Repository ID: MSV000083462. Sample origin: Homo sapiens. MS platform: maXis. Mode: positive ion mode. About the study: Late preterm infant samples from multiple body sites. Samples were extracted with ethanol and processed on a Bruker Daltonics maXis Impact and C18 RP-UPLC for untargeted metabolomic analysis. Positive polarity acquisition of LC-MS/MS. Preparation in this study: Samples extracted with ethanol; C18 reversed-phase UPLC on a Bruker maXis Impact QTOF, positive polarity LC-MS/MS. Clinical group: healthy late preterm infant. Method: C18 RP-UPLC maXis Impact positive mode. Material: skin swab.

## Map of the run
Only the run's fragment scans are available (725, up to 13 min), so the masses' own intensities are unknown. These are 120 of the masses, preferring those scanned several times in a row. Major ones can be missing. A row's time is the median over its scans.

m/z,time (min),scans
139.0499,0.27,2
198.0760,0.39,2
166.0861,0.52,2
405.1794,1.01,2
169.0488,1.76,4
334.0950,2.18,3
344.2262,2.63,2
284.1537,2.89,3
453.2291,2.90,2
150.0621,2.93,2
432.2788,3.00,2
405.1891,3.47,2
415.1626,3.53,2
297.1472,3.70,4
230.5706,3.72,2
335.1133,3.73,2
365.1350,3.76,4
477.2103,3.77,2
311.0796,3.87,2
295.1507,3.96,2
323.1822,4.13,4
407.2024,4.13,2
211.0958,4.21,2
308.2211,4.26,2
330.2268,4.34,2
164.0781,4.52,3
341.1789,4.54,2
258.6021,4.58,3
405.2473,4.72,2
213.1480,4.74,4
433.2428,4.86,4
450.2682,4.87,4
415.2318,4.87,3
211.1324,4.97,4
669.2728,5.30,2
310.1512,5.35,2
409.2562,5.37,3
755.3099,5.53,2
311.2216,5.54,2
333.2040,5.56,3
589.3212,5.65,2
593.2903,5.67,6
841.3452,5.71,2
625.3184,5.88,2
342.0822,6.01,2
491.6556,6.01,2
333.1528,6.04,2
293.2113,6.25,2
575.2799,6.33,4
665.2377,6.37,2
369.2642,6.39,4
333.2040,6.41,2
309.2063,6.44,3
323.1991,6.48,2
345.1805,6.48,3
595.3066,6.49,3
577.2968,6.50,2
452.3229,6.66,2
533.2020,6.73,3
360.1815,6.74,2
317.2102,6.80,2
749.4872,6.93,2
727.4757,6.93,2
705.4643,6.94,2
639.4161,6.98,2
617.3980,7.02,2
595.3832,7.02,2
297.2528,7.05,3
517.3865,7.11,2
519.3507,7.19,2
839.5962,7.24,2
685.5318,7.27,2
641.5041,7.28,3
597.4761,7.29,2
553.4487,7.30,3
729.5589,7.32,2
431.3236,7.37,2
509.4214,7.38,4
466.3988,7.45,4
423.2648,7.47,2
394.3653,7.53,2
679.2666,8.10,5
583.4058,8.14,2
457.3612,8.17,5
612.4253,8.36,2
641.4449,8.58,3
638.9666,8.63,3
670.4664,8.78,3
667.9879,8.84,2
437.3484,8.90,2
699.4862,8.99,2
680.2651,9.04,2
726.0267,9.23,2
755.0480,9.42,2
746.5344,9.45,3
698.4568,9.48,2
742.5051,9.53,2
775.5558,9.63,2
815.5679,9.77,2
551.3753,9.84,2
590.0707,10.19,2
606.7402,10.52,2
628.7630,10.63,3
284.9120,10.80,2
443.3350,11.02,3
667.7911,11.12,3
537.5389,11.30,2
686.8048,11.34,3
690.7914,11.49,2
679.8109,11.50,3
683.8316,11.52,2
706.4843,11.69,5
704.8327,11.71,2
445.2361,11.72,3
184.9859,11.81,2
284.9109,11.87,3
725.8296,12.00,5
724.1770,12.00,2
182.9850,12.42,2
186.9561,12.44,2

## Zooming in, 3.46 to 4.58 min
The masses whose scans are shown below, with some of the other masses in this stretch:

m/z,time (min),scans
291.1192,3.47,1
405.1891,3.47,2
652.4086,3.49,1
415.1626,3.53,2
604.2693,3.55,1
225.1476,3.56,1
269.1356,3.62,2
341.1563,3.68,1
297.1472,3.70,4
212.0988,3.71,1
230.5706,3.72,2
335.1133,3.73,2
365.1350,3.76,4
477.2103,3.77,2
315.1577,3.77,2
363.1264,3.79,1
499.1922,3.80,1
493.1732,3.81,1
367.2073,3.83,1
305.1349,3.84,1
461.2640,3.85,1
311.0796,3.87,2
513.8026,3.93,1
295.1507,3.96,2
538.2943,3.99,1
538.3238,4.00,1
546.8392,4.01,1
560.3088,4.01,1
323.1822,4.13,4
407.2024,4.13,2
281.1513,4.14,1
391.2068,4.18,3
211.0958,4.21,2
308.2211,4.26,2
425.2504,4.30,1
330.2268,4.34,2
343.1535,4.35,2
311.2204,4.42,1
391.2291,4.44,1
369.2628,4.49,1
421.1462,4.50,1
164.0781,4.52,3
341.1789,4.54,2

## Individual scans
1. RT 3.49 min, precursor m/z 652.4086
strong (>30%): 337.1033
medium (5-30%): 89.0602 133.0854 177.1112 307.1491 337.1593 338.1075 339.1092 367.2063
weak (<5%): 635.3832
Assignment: Tentative composition C28H62NO15+.

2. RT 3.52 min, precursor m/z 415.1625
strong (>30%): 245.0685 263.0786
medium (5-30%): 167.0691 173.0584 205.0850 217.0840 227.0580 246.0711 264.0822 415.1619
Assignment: Reads as metal adduct ion.

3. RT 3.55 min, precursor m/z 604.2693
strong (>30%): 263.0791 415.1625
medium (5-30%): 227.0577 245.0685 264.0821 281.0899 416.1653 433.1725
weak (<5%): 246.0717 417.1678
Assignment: Tentative composition C30H39N5NaO7+. This ion alone may not settle the call.

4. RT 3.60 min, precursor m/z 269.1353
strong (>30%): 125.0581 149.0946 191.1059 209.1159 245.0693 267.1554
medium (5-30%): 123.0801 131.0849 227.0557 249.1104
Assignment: Tentative composition C14H21O5+. This scan alone may not settle the call.
Peak formulas, by exact mass: 209.1159 C12H17O3+ (loss of C2H4O2) | 191.1059 C12H15O2+ (loss of C2H6O3) | 149.0946 C10H13O+ | 131.0849 C10H11+ | 125.0581 C7H9O2+ | 123.0801 C8H11O+

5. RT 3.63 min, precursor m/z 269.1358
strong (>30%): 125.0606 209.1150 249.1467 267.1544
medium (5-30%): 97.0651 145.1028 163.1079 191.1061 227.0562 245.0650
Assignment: Tentative composition C14H21O5+. This scan alone may not settle the call. Some main peaks are unassigned, so the spectrum may be mixed.

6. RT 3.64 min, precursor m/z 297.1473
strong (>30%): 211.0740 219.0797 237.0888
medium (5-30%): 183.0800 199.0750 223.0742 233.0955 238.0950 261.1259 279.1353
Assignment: C19H21O3+; most likely C19H20O3 as [M+H]+. No structure assigned.
Peak formulas, by exact mass: 279.1353 C19H19O2+ (loss of H2O) | 261.1259 C19H17O+ (loss of 2 H2O) | 237.0888 C16H13O2+ (loss of C3H8O) | 233.0955 C17H13O+ | 223.0742 C15H11O2+ (loss of C4H10O) | 219.0797 C16H11O+ | 211.0740 C14H11O2+ (loss of C5H10O) | 199.0750 C13H11O2+ (loss of C6H10O) | 183.0800 C13H11O+

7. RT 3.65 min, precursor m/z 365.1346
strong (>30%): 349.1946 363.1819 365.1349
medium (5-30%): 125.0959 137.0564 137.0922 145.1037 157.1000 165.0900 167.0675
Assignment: Tentative composition C20H22NaO5+. This ion alone may not settle the call.

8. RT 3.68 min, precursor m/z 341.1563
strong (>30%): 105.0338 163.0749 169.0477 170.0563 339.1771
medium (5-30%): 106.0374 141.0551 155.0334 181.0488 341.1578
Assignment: Tentative composition C15H26NaO7+. This spectrum alone may not be enough to confirm it.
Peak formulas, by exact mass: 341.1578 precursor | 169.0477 C6H10NaO4+ | 141.0551 C7H9O3+ | 105.0338 C7H5O+

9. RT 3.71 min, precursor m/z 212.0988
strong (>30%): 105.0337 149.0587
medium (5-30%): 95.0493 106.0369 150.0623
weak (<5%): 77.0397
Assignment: Tentatively 2-(2-Hydroxyethoxy)ethyl benzoate, O=C(OCCOCCO)c1ccccc1 (C11H14O4, [M+H]+). Likely class: Benzene and substituted derivatives. The selected precursor is its M+1 isotope peak.

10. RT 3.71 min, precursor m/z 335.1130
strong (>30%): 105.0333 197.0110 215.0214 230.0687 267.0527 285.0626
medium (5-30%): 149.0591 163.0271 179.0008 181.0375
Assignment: Reads as metal adduct ion.

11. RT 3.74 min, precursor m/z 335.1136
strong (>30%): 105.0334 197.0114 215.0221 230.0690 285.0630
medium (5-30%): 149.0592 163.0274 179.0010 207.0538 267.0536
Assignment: Reads as metal adduct ion.

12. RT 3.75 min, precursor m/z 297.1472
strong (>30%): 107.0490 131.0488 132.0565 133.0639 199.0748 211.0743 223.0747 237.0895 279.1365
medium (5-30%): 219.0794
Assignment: C19H21O3+; most likely C19H20O3 as [M+H]+. No structure assigned.
Peak formulas, by exact mass: 279.1365 C19H19O2+ (loss of H2O) | 237.0895 C16H13O2+ (loss of C3H8O) | 223.0747 C15H11O2+ (loss of C4H10O) | 219.0794 C16H11O+ | 211.0743 C14H11O2+ (loss of C5H10O) | 199.0748 C13H11O2+ (loss of C6H10O) | 133.0639 C9H9O+ | 131.0488 C9H7O+ | 107.0490 C7H7O+

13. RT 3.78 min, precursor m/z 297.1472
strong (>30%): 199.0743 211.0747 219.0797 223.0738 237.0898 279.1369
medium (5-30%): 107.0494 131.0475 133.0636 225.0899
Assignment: C19H21O3+; most likely C19H20O3 as [M+H]+. No structure assigned.
Peak formulas, by exact mass: 279.1369 C19H19O2+ (loss of H2O) | 237.0898 C16H13O2+ (loss of C3H8O) | 225.0899 C15H13O2+ (loss of C4H8O) | 223.0738 C15H11O2+ (loss of C4H10O) | 219.0797 C16H11O+ | 211.0747 C14H11O2+ (loss of C5H10O) | 199.0743 C13H11O2+ (loss of C6H10O) | 133.0636 C9H9O+ | 131.0475 C9H7O+ | 107.0494 C7H7O+

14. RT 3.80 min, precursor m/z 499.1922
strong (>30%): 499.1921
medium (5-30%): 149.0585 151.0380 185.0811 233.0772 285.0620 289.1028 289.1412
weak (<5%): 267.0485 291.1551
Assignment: C25H32NaO9+; most likely C25H32O9 as [M+Na]+. No structure assigned. This ion alone may not settle the call.
Peak formulas, by exact mass: 499.1921 precursor | 291.1551 C15H24NaO4+ | 289.1028 C14H18NaO5+ | 233.0772 C11H14NaO4+ | 185.0811 C9H13O4+

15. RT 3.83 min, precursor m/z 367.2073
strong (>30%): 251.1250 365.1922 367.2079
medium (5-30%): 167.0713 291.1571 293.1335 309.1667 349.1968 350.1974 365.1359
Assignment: Tentative composition C18H32NaO6+.
Peak formulas, by exact mass: 367.2079 precursor | 349.1968 C18H30NaO5+ (loss of H2O) | 293.1335 C14H22NaO5+ (loss of C4H10O) | 251.1250 C12H20NaO4+ | 167.0713 C9H11O3+

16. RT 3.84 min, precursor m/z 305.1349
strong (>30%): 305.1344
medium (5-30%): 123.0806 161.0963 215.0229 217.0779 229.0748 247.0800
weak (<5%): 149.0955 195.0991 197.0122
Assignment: Tentative composition C15H22NaO5+. This scan alone may not settle the call.

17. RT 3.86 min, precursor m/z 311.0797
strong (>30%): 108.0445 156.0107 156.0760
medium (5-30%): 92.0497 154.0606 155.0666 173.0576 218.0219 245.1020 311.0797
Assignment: Likely Sulfadimethoxine, COc1cc(NS(=O)(=O)c2ccc(N)cc2)nc(OC)n1 (C12H14N4O4S, [M+H]+). Likely class: Benzene and substituted derivatives.
Possible structures for C12H14N4O4S [M+H]+ (probability): Sulfadimethoxine, COc1cc(NS(=O)(=O)c2ccc(N)cc2)nc(OC)n1, p=0.79 | sulphamoprine, COc1cc(OC)nc(NS(=O)(=O)c2ccc(N)cc2)n1, p=0.09 | Sulfadoxine, COc1ncnc(NS(=O)(=O)c2ccc(N)cc2)c1OC, p=0.05 | none of these, p=0.07
Peak formulas, by exact mass: 311.0797 precursor | 245.1020 C12H13N4O2+ (loss of H2O2S) | 173.0576 C6H9N2O4+ | 156.0760 C6H10N3O2+ (piece *Nc1cc(OC)nc(OC)n1) | 156.0107 C6H6NO2S+ (piece *S(=O)(=O)c1ccc(N)cc1) | 154.0606 C6H8N3O2+ (piece *Nc1cc(OC)nc(OC)n1) | 108.0445 C6H6NO+ | 92.0497 C6H6N+ (piece *c1ccc(N)cc1)

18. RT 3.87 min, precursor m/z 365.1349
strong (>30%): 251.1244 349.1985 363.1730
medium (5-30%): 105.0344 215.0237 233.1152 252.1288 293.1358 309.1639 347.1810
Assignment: Tentative composition C20H22NaO5+. This scan alone may not settle the call.

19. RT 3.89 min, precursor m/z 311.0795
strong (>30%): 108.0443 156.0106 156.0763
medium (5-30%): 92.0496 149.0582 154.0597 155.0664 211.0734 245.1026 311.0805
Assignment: Likely Sulfadimethoxine, COc1cc(NS(=O)(=O)c2ccc(N)cc2)nc(OC)n1 (C12H14N4O4S, [M+H]+). Likely class: Benzene and substituted derivatives.
Possible structures for C12H14N4O4S [M+H]+ (probability): Sulfadimethoxine, COc1cc(NS(=O)(=O)c2ccc(N)cc2)nc(OC)n1, p=0.77 | sulphamoprine, COc1cc(OC)nc(NS(=O)(=O)c2ccc(N)cc2)n1, p=0.09 | Sulfadoxine, COc1ncnc(NS(=O)(=O)c2ccc(N)cc2)c1OC, p=0.05 | none of these, p=0.09
Peak formulas, by exact mass: 311.0805 precursor | 245.1026 C12H13N4O2+ (loss of H2O2S) | 156.0763 C6H10N3O2+ (piece *Nc1cc(OC)nc(OC)n1) | 156.0106 C6H6NO2S+ (piece *S(=O)(=O)c1ccc(N)cc1) | 154.0597 C6H8N3O2+ (piece *Nc1cc(OC)nc(OC)n1) | 108.0443 C6H6NO+ | 92.0496 C6H6N+ (piece *c1ccc(N)cc1)

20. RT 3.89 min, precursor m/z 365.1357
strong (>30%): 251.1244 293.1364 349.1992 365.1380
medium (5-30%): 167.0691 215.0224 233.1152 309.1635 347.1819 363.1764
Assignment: Tentative composition C20H22NaO5+. This scan alone may not settle the call.

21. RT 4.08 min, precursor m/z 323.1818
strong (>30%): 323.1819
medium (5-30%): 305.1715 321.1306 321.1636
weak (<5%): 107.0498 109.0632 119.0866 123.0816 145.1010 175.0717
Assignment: Tentative composition C18H27O5+. This scan alone may not settle the call.

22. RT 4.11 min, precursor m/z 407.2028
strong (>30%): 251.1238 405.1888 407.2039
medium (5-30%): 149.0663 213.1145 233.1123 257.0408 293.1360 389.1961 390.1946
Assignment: Tentative composition C22H31O7+. This scan alone may not settle the call.

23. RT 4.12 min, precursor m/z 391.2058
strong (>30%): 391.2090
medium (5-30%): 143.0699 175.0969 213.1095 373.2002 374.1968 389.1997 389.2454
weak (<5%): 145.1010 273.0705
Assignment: Tentative composition C20H32NaO6+. This scan alone may not settle the call.
Peak formulas, by exact mass: 391.2090 precursor | 373.2002 C20H30NaO5+ (loss of H2O) | 213.1095 C9H18NaO4+ | 175.0969 C8H15O4+ | 145.1010 C11H13+

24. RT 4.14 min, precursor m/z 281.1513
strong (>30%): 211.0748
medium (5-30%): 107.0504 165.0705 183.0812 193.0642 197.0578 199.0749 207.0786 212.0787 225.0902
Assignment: Tentative composition C19H21O2+.
Possible structures for C19H20O2 [M+H]+ (probability): 4-O-Methylhonokiol, C=CCc1ccc(O)c(-c2ccc(OC)c(CC=C)c2)c1, p=0.11 | 4-(4-methoxy-2-prop-2-enylphenyl)-2-prop-2-enylphenol, C=CCc1cc(-c2ccc(OC)cc2CC=C)ccc1O, p=0.06 | none of these, p=0.83
Peak formulas, by exact mass: 225.0902 C15H13O2+ (loss of C4H8) | 211.0748 C14H11O2+ (loss of C5H10) | 207.0786 C15H11O+ (loss of C4H10O) | 199.0749 C13H11O2+ (loss of C6H10) | 197.0578 C13H9O2+ (loss of C6H12) | 193.0642 C14H9O+ (loss of C5H12O) | 183.0812 C13H11O+ (loss of C6H10O) | 165.0705 C13H9+ | 107.0504 C7H7O+

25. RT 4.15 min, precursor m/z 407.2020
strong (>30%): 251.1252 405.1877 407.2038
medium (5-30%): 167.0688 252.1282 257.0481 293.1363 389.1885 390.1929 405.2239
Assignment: Tentative composition C20H32NaO7+.

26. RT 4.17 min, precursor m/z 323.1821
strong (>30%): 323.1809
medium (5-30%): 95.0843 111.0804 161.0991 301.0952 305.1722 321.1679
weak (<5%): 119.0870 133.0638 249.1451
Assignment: Neutral losses: H2O to 305.1722. Ranked ion formulas (unconfirmed): C13H27N2O7+, score 0.59. If right, neutral C13H26N2O7, [M+H]+. Assuming C13H27N2O7+: fragments: 305.1722 C13H25N2O6+, 249.1451 C10H21N2O5+, 133.0638 C9H9O+, 119.0870 C9H11+, 111.0804 C7H11O+, 95.0843 C7H11+. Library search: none.

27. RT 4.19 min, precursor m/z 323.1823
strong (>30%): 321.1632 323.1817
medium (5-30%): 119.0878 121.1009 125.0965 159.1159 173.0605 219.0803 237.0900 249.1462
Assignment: Formula: undetermined. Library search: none.

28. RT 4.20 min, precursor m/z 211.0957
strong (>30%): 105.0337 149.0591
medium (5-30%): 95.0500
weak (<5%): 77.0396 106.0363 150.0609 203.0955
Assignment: Likely 2-(2-Hydroxyethoxy)ethyl benzoate, O=C(OCCOCCO)c1ccccc1 (C11H14O4, [M+H]+). Likely class: Benzene and substituted derivatives.
Possible structures for C11H14O4 [M+H]+ (probability): 2-(2-Hydroxyethoxy)ethyl benzoate, O=C(OCCOCCO)c1ccccc1, p=0.75 | none of these, p=0.25
Peak formulas, by exact mass: 149.0591 C9H9O2+ (piece *CCOC(=O)c1ccccc1) | 105.0337 C7H5O+ benzoyl | 95.0500 C6H7O+

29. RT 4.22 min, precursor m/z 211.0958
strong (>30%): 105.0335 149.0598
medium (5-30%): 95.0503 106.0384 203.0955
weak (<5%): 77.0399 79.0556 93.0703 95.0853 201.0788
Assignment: Likely 2-(2-Hydroxyethoxy)ethyl benzoate, O=C(OCCOCCO)c1ccccc1 (C11H14O4, [M+H]+). Likely class: Benzene and substituted derivatives.
Possible structures for C11H14O4 [M+H]+ (probability): 2-(2-Hydroxyethoxy)ethyl benzoate, O=C(OCCOCCO)c1ccccc1, p=0.74 | none of these, p=0.26
Peak formulas, by exact mass: 149.0598 C9H9O2+ (piece *CCOC(=O)c1ccccc1) | 105.0335 C7H5O+ benzoyl | 95.0853 C7H11+ | 95.0503 C6H7O+

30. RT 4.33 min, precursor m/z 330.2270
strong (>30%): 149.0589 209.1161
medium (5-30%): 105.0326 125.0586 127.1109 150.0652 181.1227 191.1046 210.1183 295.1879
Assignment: C17H32NO5+; most likely C17H28O5 as [M+NH4]+. No structure assigned. This scan alone may not settle the call.
Peak formulas, by exact mass: 295.1879 C17H27O4+ (loss of H2O + NH3) | 181.1227 C11H17O2+ | 149.0589 C9H9O2+ | 127.1109 C8H15O+ | 125.0586 C7H9O2+ | 105.0326 C7H5O+

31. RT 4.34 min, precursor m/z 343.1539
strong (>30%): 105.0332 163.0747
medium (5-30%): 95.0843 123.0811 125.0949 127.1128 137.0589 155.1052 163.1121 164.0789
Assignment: [M+H]+ of C20H22O5; probably Di(propylene glycol) dibenzoate, CC(COCC(C)OC(=O)c1ccccc1)OC(=O)c1ccccc1 or a near isomer. Likely class: Benzene and substituted derivatives.
Possible structures for C20H22O5 [M+H]+ (probability): Di(propylene glycol) dibenzoate, CC(COCC(C)OC(=O)c1ccccc1)OC(=O)c1ccccc1, p=0.44 | 2-(2-benzoyloxypropoxy)propyl benzoate, CC(COC(=O)c1ccccc1)OCC(C)OC(=O)c1ccccc1, p=0.18 | 3-(3-benzoyloxypropoxy)propyl benzoate, O=C(OCCCOCCCOC(=O)c1ccccc1)c1ccccc1, p=0.15 | 2-(1-benzoyloxypropan-2-yloxy)propyl benzoate, CC(COC(=O)c1ccccc1)OC(C)COC(=O)c1ccccc1, p=0.05 | none of these, p=0.18
Peak formulas, by exact mass: 163.1121 C11H15O+ | 163.0747 C10H11O2+ | 155.1052 C9H15O2+ | 137.0589 C8H9O2+ | 127.1128 C8H15O+ | 125.0949 C8H13O+ | 123.0811 C8H11O+ | 105.0332 C7H5O+ | 95.0843 C7H11+

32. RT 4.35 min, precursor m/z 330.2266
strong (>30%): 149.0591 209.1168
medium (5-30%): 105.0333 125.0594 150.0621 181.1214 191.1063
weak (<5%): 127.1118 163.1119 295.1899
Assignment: C17H32NO5+; most likely C17H28O5 as [M+NH4]+. No structure assigned. This scan alone may not settle the call.
Peak formulas, by exact mass: 181.1214 C11H17O2+ | 163.1119 C11H15O+ | 149.0591 C9H9O2+ | 125.0594 C7H9O2+ | 105.0333 C7H5O+

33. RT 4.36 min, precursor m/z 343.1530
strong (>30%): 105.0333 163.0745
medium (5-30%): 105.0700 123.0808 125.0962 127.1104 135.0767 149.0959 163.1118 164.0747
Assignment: [M+H]+ of C20H22O5; probably Di(propylene glycol) dibenzoate, CC(COCC(C)OC(=O)c1ccccc1)OC(=O)c1ccccc1 or a near isomer. Likely class: Benzene and substituted derivatives.
Possible structures for C20H22O5 [M+H]+ (probability): Di(propylene glycol) dibenzoate, CC(COCC(C)OC(=O)c1ccccc1)OC(=O)c1ccccc1, p=0.44 | 2-(2-benzoyloxypropoxy)propyl benzoate, CC(COC(=O)c1ccccc1)OCC(C)OC(=O)c1ccccc1, p=0.14 | 3-(3-benzoyloxypropoxy)propyl benzoate, O=C(OCCCOCCCOC(=O)c1ccccc1)c1ccccc1, p=0.11 | none of these, p=0.31
Peak formulas, by exact mass: 163.1118 C11H15O+ | 163.0745 C10H11O2+ | 149.0959 C10H13O+ | 127.1104 C8H15O+ | 125.0962 C8H13O+ | 123.0808 C8H11O+ | 105.0700 C8H9+ | 105.0333 C7H5O+

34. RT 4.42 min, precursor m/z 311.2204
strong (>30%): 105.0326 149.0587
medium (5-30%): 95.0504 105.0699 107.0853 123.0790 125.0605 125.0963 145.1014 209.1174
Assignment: Tentative composition C18H31O4+.
Peak formulas, by exact mass: 209.1174 C12H17O3+ | 149.0587 C9H9O2+ | 145.1014 C11H13+ | 125.0963 C8H13O+ | 125.0605 C7H9O2+ | 123.0790 C8H11O+ | 107.0853 C8H11+ | 105.0699 C8H9+ | 105.0326 C7H5O+ | 95.0504 C6H7O+

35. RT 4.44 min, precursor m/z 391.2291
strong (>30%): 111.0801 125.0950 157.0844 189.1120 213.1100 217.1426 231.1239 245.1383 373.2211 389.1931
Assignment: Tentative composition C19H35O8+.
Peak formulas, by exact mass: 373.2211 C19H33O7+ (loss of H2O) | 245.1383 C12H21O5+ | 231.1239 C11H19O5+ | 217.1426 C11H21O4+ | 189.1120 C9H17O4+ | 157.0844 C8H13O3+ | 125.0950 C8H13O+ | 111.0801 C7H11O+

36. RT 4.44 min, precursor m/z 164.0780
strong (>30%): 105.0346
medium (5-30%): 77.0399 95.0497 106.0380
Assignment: Ion formula C10H11O2+; adduct and structure open. The selected precursor is its M+1 isotope peak.

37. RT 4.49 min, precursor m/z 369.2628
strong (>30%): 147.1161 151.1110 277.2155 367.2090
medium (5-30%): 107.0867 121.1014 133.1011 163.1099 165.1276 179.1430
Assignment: C21H37O5+; most likely C21H36O5 as [M+H]+. No structure assigned.
Peak formulas, by exact mass: 277.2155 C18H29O2+ (loss of C3H8O3) | 179.1430 C12H19O+ | 165.1276 C11H17O+ | 151.1110 C10H15O+ | 147.1161 C11H15+ | 133.1011 C10H13+ | 121.1014 C9H13+ | 107.0867 C8H11+

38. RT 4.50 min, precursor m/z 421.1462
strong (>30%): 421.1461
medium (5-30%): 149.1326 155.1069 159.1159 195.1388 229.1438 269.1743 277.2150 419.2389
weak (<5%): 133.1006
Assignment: Tentative composition C19H26NaO9+. This scan alone may not settle the call.
Peak formulas, by exact mass: 421.1461 precursor | 195.1388 C12H19O2+ | 155.1069 C9H15O2+ | 149.1326 C11H17+

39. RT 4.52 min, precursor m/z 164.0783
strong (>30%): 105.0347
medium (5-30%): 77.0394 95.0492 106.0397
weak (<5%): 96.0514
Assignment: Ion formula C10H11O2+; adduct and structure open. The selected precursor is its M+1 isotope peak.

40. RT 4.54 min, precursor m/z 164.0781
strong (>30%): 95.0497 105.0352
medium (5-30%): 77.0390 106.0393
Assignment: Ion formula C10H11O2+; adduct and structure open. The selected precursor is its M+1 isotope peak.

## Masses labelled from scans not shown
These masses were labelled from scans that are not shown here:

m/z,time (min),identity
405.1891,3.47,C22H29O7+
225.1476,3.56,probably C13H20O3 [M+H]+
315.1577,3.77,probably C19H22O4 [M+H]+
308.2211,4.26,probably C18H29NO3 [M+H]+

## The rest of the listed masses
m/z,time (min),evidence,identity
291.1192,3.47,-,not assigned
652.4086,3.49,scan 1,tentatively C28H62NO15+
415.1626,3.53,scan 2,probably a metal adduct ion
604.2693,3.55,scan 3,tentatively C30H39N5NaO7+
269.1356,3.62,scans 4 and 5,tentatively C14H21O5+
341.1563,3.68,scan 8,tentatively C15H26NaO7+
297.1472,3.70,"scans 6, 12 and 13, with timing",probably [M+H-H2O]+ of the molecule that gives 315.1577 (C19H22O4)
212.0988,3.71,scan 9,perhaps an isotope peak of C11H15O4+
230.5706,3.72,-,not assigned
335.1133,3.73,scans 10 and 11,probably a metal adduct ion
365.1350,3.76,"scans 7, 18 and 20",tentatively C20H22NaO5+
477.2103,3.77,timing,probably [M+H]+ of the molecule that gives 499.1922 (C25H32O9)
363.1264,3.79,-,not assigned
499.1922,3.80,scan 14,probably C25H32O9 [M+Na]+
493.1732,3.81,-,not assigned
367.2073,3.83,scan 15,tentatively C18H32NaO6+
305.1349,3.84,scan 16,tentatively C15H22NaO5+
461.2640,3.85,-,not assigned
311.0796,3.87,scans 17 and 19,"likely Sulfadimethoxine, C12H14N4O4S [M+H]+, often an added standard"
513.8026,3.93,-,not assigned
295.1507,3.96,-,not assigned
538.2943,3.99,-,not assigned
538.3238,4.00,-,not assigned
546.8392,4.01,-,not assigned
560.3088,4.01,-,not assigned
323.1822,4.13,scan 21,tentatively C18H27O5+
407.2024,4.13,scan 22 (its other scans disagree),tentatively C22H31O7+
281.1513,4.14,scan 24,tentatively C19H21O2+
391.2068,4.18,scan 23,tentatively C20H32NaO6+
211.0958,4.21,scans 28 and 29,"likely 2-(2-Hydroxyethoxy)ethyl benzoate, C11H14O4 [M+H]+, usually a lab contaminant"
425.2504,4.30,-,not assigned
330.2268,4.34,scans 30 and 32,probably C17H28O5 [M+NH4]+
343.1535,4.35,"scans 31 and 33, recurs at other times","likely Di(propylene glycol) dibenzoate or an isomer, C20H22O5 [M+H]+, usually a lab contaminant (perhaps background, or a peak's tail)"
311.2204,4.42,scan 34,tentatively C18H31O4+
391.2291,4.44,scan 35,tentatively C19H35O8+
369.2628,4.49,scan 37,probably C21H36O5 [M+H]+
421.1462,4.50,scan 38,tentatively C19H26NaO9+
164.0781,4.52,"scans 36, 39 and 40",perhaps an isotope peak of C10H11O2+
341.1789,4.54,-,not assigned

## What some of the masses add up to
- At 3.77 min, 2 masses probably come from one molecule, C19H22O4: 315.1577 [M+H]+ and 297.1472 [M+H-H2O]+.
- At 3.80 min, 2 masses probably come from one molecule, C25H32O9: 499.1922 [M+Na]+ and 477.2103 [M+H]+.